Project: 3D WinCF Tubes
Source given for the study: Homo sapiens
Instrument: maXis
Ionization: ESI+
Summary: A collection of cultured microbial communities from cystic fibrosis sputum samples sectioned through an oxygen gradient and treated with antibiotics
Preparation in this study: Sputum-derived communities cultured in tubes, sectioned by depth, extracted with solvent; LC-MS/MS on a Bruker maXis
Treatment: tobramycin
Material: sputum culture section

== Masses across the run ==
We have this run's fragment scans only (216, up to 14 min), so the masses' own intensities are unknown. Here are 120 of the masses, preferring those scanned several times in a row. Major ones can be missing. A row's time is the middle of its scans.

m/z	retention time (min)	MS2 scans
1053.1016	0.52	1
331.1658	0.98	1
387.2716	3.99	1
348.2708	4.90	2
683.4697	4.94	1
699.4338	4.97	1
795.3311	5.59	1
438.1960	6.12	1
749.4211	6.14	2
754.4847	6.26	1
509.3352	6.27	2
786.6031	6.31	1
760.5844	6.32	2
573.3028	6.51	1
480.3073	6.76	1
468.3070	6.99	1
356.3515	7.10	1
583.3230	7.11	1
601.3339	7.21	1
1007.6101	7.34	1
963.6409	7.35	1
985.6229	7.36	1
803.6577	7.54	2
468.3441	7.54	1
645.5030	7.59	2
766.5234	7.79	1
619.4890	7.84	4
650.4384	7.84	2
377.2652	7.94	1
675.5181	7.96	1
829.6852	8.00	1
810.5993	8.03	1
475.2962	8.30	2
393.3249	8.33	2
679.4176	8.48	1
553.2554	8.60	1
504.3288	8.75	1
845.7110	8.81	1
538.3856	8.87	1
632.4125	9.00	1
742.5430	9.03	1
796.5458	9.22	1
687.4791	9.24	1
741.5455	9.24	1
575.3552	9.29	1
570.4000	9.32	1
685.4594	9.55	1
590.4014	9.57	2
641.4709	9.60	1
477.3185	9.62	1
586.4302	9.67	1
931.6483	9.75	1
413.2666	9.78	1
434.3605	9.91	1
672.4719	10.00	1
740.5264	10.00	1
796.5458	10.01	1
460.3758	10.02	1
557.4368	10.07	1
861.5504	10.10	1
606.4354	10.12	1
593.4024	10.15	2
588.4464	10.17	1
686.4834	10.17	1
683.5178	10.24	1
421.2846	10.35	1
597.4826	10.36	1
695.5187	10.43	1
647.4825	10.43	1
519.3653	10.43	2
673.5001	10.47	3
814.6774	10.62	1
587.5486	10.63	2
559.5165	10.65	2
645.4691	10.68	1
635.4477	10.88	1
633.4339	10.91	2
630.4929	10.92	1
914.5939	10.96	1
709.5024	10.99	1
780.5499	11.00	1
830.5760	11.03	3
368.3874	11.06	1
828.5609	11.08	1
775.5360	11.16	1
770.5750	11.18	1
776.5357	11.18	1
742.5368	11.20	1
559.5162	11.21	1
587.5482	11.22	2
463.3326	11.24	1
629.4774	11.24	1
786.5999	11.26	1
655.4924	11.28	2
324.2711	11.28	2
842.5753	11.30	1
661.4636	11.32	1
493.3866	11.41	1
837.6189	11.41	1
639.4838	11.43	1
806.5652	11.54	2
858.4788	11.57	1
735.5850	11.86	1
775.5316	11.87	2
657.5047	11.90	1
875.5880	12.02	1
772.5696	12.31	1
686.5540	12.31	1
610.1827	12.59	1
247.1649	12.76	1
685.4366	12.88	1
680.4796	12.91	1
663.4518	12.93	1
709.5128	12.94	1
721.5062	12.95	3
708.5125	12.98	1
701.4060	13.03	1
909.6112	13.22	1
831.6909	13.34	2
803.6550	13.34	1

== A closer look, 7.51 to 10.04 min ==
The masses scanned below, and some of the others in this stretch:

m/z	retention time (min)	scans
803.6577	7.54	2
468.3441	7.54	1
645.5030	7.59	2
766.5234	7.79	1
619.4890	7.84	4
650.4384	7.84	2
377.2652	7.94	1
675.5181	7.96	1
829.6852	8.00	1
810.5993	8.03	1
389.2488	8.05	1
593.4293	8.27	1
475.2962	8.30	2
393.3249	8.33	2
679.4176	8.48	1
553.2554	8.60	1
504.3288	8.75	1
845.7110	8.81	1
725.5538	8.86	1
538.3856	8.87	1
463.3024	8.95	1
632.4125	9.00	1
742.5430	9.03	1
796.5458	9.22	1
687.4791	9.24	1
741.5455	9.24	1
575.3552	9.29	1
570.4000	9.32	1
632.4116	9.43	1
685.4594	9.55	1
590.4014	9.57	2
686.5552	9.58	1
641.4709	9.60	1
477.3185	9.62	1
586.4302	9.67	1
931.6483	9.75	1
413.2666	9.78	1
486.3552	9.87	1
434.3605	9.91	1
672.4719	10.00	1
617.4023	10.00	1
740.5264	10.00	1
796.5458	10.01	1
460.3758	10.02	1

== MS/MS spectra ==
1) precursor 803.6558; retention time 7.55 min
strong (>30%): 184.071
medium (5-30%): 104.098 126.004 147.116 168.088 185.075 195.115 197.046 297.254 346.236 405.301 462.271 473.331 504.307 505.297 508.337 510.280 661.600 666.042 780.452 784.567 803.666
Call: Composition C45H92N2O7P+; not identified further. This scan alone may not settle the call.

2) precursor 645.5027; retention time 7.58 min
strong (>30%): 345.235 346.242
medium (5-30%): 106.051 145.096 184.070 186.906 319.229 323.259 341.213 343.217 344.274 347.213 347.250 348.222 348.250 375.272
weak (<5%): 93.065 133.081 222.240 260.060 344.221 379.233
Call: By mass alone: 145.096 C6H13N2O2+. Formula candidates: C35H69N2O8+ 0.15.

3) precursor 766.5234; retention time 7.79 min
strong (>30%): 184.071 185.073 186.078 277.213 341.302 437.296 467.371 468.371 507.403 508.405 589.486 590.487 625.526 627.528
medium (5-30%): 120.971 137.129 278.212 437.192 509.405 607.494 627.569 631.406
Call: Mass differences fit C6H8O6 to 590.487.

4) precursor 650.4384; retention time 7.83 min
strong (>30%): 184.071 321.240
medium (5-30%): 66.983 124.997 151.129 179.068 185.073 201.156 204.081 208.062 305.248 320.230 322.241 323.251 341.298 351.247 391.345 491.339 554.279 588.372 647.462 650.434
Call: Tentative composition C33H65NO9P+. (p = 0.72). Class: Glycerophospholipids.
Peaks: m/z 204.081 C15H10N+; m/z 305.248 C20H33O2+; m/z 321.240 C20H33O3+; m/z 650.434 C33H65NO9P+ (precursor)

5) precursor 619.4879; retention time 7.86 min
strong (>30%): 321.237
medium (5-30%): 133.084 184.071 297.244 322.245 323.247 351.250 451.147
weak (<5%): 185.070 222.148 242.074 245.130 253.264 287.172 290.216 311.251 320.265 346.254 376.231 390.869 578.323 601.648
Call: Tentative composition C36H68NaO6+. This scan alone may not settle the call. (p = 0.71).
Peaks: m/z 297.244 C18H33O3+; m/z 321.237 C18H34NaO3+

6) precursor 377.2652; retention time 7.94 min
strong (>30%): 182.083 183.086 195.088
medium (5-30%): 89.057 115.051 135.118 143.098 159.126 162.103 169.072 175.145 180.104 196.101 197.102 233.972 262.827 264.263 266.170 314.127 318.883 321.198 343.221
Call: Formula candidates: C18H37N2O6+ 0.09.

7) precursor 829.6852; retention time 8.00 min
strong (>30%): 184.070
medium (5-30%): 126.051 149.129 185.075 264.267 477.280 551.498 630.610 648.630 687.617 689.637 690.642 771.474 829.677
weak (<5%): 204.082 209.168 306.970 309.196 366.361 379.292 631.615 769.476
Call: Tentative composition C47H94N2O7P+. This scan alone may not settle the call.

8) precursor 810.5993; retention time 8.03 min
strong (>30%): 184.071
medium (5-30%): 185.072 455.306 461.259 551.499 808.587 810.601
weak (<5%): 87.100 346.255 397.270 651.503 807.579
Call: Likely formula C46H84NO8P ([M+H]+, ion C46H85NO8P+). (p = 0.97). Class: Glycerophospholipids.
Peaks: m/z 551.499 C35H67O4+; m/z 810.601 C46H85NO8P+ (precursor)

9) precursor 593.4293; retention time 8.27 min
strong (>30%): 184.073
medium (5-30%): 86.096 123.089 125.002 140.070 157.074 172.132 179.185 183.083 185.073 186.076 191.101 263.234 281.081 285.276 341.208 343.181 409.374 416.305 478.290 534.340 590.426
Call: Tentatively the lipid LPC 22:2 or its isomer PC O-22:2 (C30H58NO7P, [M+NH4]+). (p = 0.58).
Peaks: m/z 86.096 C5H12N+; m/z 140.070 C7H10NO2+; m/z 157.074 C3H14N2O3P+; m/z 172.132 C9H18NO2+; m/z 191.101 C7H15N2O4+; m/z 285.276 C18H37O2+; m/z 341.208 C15H34O6P+; m/z 409.374 C25H49N2O2+; m/z 478.290 C23H45NO7P+

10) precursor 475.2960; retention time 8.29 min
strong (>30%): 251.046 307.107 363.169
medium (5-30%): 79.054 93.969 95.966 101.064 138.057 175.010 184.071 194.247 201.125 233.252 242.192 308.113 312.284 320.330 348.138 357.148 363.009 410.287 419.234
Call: Tentative composition C28H44O4P+.

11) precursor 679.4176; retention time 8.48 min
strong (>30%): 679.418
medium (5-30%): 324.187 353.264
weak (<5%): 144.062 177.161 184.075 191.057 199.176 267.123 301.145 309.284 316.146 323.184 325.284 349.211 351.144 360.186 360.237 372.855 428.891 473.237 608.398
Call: [M+Na]+ of C39H60O8, probably CC(C)(C)c1cc(CCC(=O)OCC(CO)(CO)COC(=O)CCc2cc(C(C)(C)C)c(O)c(C(C)(C)C)c2)cc(C(C)(C)C)c1O. (p = 0.72). Class: Benzene and substituted derivatives. Another ion of the same compound would help confirm this.
Peaks: m/z 267.123 C14H19O5+; m/z 349.211 C22H30NaO2+; m/z 351.144 C18H23O7+; m/z 353.264 C19H38NaO4+; m/z 679.418 C39H60NaO8+ (precursor)

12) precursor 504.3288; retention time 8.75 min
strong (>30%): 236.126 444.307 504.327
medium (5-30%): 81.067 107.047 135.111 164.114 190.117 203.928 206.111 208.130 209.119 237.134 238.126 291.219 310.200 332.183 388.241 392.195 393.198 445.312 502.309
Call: Mass differences fit C2H4O2 to 444.307. By mass alone: 135.111 C5H15N2O2+.

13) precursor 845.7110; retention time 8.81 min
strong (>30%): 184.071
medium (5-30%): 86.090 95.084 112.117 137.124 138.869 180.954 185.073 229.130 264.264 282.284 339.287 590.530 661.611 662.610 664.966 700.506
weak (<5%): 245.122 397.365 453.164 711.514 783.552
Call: Tentative composition C48H98N2O7P+. (p = 0.75).
Peaks: m/z 95.084 C7H11+; m/z 180.954 C3H2O7P+; m/z 229.130 C7H22N2O4P+; m/z 339.287 C21H39O3+; m/z 397.365 C25H49O3+

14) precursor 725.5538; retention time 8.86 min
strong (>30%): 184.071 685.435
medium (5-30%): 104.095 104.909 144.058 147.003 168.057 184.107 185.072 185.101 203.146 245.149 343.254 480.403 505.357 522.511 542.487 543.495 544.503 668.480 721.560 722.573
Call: Tentative composition C41H78N2O6P+. This scan alone may not settle the call.

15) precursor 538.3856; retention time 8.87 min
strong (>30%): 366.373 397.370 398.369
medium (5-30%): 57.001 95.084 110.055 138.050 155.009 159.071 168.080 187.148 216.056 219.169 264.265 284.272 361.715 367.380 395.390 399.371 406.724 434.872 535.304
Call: Tentative composition C27H57NO7P+.

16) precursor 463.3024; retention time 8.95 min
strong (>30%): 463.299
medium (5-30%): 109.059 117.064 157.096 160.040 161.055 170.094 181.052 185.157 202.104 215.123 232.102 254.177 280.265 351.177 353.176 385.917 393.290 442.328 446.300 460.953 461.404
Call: Tentative composition C26H40N4NaO2+. Another ion of the same compound would help confirm this.

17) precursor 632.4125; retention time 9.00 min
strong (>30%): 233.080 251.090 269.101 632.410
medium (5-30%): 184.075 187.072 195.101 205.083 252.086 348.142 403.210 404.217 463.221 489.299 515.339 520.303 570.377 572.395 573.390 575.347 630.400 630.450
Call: Tentative composition C36H58NO8+. This scan alone may not settle the call. (p = 0.68).
Peaks: m/z 195.101 C11H15O3+; m/z 233.080 C13H13O4+; m/z 251.090 C13H15O5+; m/z 252.086 C12H14NO5+; m/z 269.101 C13H17O6+; m/z 348.142 C18H22NO6+; m/z 403.210 C23H31O6+; m/z 570.377 C34H52NO6+; m/z 572.395 C34H54NO6+; m/z 632.410 C36H58NO8+ (precursor)

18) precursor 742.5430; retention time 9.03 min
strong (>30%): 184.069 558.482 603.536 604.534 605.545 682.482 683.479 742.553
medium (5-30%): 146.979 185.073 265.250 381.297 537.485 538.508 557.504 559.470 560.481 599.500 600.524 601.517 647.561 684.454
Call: Tentative composition C41H77NO8P+. This scan alone may not settle the call. (p = 0.74).
Peaks: m/z 265.250 C18H33O+; m/z 381.297 C23H41O4+; m/z 537.485 C34H65O4+; m/z 557.504 C34H70O3P+; m/z 559.470 C36H63O4+; m/z 599.500 C39H67O4+; m/z 601.517 C39H69O4+; m/z 603.536 C39H71O4+; m/z 647.561 C41H75O5+; m/z 682.482 C38H69NO7P+; m/z 684.454 C37H67NO8P+

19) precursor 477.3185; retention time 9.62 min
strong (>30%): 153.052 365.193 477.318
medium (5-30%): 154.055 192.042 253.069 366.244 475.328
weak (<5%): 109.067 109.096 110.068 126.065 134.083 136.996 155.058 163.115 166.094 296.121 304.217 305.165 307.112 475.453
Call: Likely formula C26H46O6 ([M+Na]+, ion C26H46NaO6+). This scan alone may not settle the call. (p = 0.84).
Peaks: m/z 153.052 C6H10NaO3+; m/z 307.112 C14H20NaO6+; m/z 365.193 C18H30NaO6+; m/z 477.318 C26H46NaO6+ (precursor)

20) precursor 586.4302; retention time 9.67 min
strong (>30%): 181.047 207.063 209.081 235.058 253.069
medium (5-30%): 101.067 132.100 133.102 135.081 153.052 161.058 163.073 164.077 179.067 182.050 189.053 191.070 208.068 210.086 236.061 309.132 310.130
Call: Likely formula C32H56O8 ([M+NH4]+, ion C32H60NO8+). (p = 0.73).
Peaks: m/z 133.102 C10H13+; m/z 135.081 C9H11O+; m/z 161.058 C10H9O2+; m/z 181.047 C9H9O4+; m/z 189.053 C11H9O3+; m/z 191.070 C11H11O3+; m/z 209.081 C11H13O4+; m/z 235.058 C12H11O5+; m/z 253.069 C12H13O6+; m/z 309.132 C16H21O6+; m/z 310.130 C15H20NO6+

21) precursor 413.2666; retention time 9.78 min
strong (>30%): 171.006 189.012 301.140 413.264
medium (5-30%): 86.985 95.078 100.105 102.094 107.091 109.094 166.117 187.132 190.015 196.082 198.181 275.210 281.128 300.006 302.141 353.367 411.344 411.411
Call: Tentatively Dioctyl Phthalate, CCCCCCCCOC(=O)c1ccccc1C(=O)OCCCCCCCC or a related isomer (C24H38O4, [M+Na]+).

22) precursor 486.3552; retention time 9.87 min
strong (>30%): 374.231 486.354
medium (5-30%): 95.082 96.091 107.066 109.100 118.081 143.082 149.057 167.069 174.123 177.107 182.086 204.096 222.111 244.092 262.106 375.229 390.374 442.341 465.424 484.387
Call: Likely formula C28H49NO4 ([M+Na]+, ion C28H49NNaO4+). (p = 0.77). Class: Fatty Acyls. Another ion of the same compound would help confirm this.
Peaks: m/z 109.100 C8H13+; m/z 149.057 C7H10NaO2+; m/z 244.092 C12H15NNaO3+; m/z 374.231 C20H33NNaO4+; m/z 390.374 C26H48NO+; m/z 486.354 C28H49NNaO4+ (precursor)

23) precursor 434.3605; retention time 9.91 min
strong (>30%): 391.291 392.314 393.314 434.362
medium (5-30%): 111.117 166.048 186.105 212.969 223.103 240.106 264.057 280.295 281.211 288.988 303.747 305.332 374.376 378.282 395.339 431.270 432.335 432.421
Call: Tentative composition C27H48NO3+. This scan alone may not settle the call. Some main peaks are unassigned, so the spectrum may be mixed.

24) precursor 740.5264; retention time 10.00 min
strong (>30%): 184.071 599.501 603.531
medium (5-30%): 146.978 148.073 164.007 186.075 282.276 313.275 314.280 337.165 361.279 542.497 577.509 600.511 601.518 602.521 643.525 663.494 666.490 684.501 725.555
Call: Tentative composition C41H75NO8P+. (p = 0.75). Class: Glycerophospholipids.
Peaks: m/z 599.501 C39H67O4+; m/z 600.511 C35H71NO4P+; m/z 601.518 C39H69O4+; m/z 603.531 C39H71O4+; m/z 643.525 C41H71O5+; m/z 663.494 C36H72O8P+

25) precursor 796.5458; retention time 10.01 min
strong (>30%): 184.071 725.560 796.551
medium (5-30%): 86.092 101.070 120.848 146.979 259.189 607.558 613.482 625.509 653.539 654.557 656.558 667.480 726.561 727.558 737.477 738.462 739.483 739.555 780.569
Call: Likely formula C44H78NO9P ([M+H]+, ion C44H79NO9P+). (p = 0.75).
Peaks: m/z 259.189 C14H27O4+; m/z 656.558 C42H74NO4+; m/z 737.477 C41H70O9P+; m/z 738.462 C40H69NO9P+; m/z 739.483 C41H72O9P+; m/z 796.551 C44H79NO9P+ (precursor)

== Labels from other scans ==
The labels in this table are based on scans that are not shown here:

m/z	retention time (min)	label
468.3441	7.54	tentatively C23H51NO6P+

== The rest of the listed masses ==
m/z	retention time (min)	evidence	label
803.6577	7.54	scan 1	probably C45H92N2O7P+
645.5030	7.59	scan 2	not assigned
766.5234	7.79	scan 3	not assigned
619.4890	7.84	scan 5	tentatively C36H68NaO6+
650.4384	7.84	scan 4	tentatively C33H65NO9P+
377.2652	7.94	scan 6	not assigned
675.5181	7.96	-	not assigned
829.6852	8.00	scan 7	tentatively C47H94N2O7P+
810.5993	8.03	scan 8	probably C46H84NO8P [M+H]+
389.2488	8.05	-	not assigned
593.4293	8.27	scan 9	tentatively LPC 22:2 or its isomer PC O-22:2, C30H58NO7P [M+NH4]+
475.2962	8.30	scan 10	tentatively C28H44O4P+
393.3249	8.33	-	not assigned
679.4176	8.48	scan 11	likely CC(C)(C)c1cc(CCC(=O)OCC(CO)(CO)COC(=O)CCc2cc(C(C)(C)C)c(O)c(C(C)(C)C)c2)cc(C(C)(C)C)c1O, C39H60O8 [M+Na]+, usually a lab contaminant
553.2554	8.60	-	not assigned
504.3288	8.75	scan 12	not assigned
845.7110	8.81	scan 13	tentatively C48H98N2O7P+
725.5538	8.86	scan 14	tentatively C41H78N2O6P+
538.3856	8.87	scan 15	tentatively C27H57NO7P+
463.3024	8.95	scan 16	tentatively C26H40N4NaO2+
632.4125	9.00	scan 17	tentatively C36H58NO8+
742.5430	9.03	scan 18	tentatively C41H77NO8P+
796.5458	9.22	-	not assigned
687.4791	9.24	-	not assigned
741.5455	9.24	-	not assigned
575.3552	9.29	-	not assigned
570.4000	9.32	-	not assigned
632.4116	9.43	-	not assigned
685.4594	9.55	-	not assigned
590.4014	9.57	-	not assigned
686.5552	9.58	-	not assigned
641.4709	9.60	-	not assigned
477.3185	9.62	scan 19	probably C26H46O6 [M+Na]+
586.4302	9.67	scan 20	probably C32H56O8 [M+NH4]+
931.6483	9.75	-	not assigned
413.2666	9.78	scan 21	tentatively Dioctyl Phthalate or an isomer, C24H38O4 [M+Na]+, usually a lab contaminant
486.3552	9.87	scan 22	probably C28H49NO4 [M+Na]+
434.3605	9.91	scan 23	tentatively C27H48NO3+ (the spectrum may be mixed)
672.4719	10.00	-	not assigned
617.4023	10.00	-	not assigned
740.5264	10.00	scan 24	tentatively C41H75NO8P+
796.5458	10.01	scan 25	probably C44H78NO9P [M+H]+
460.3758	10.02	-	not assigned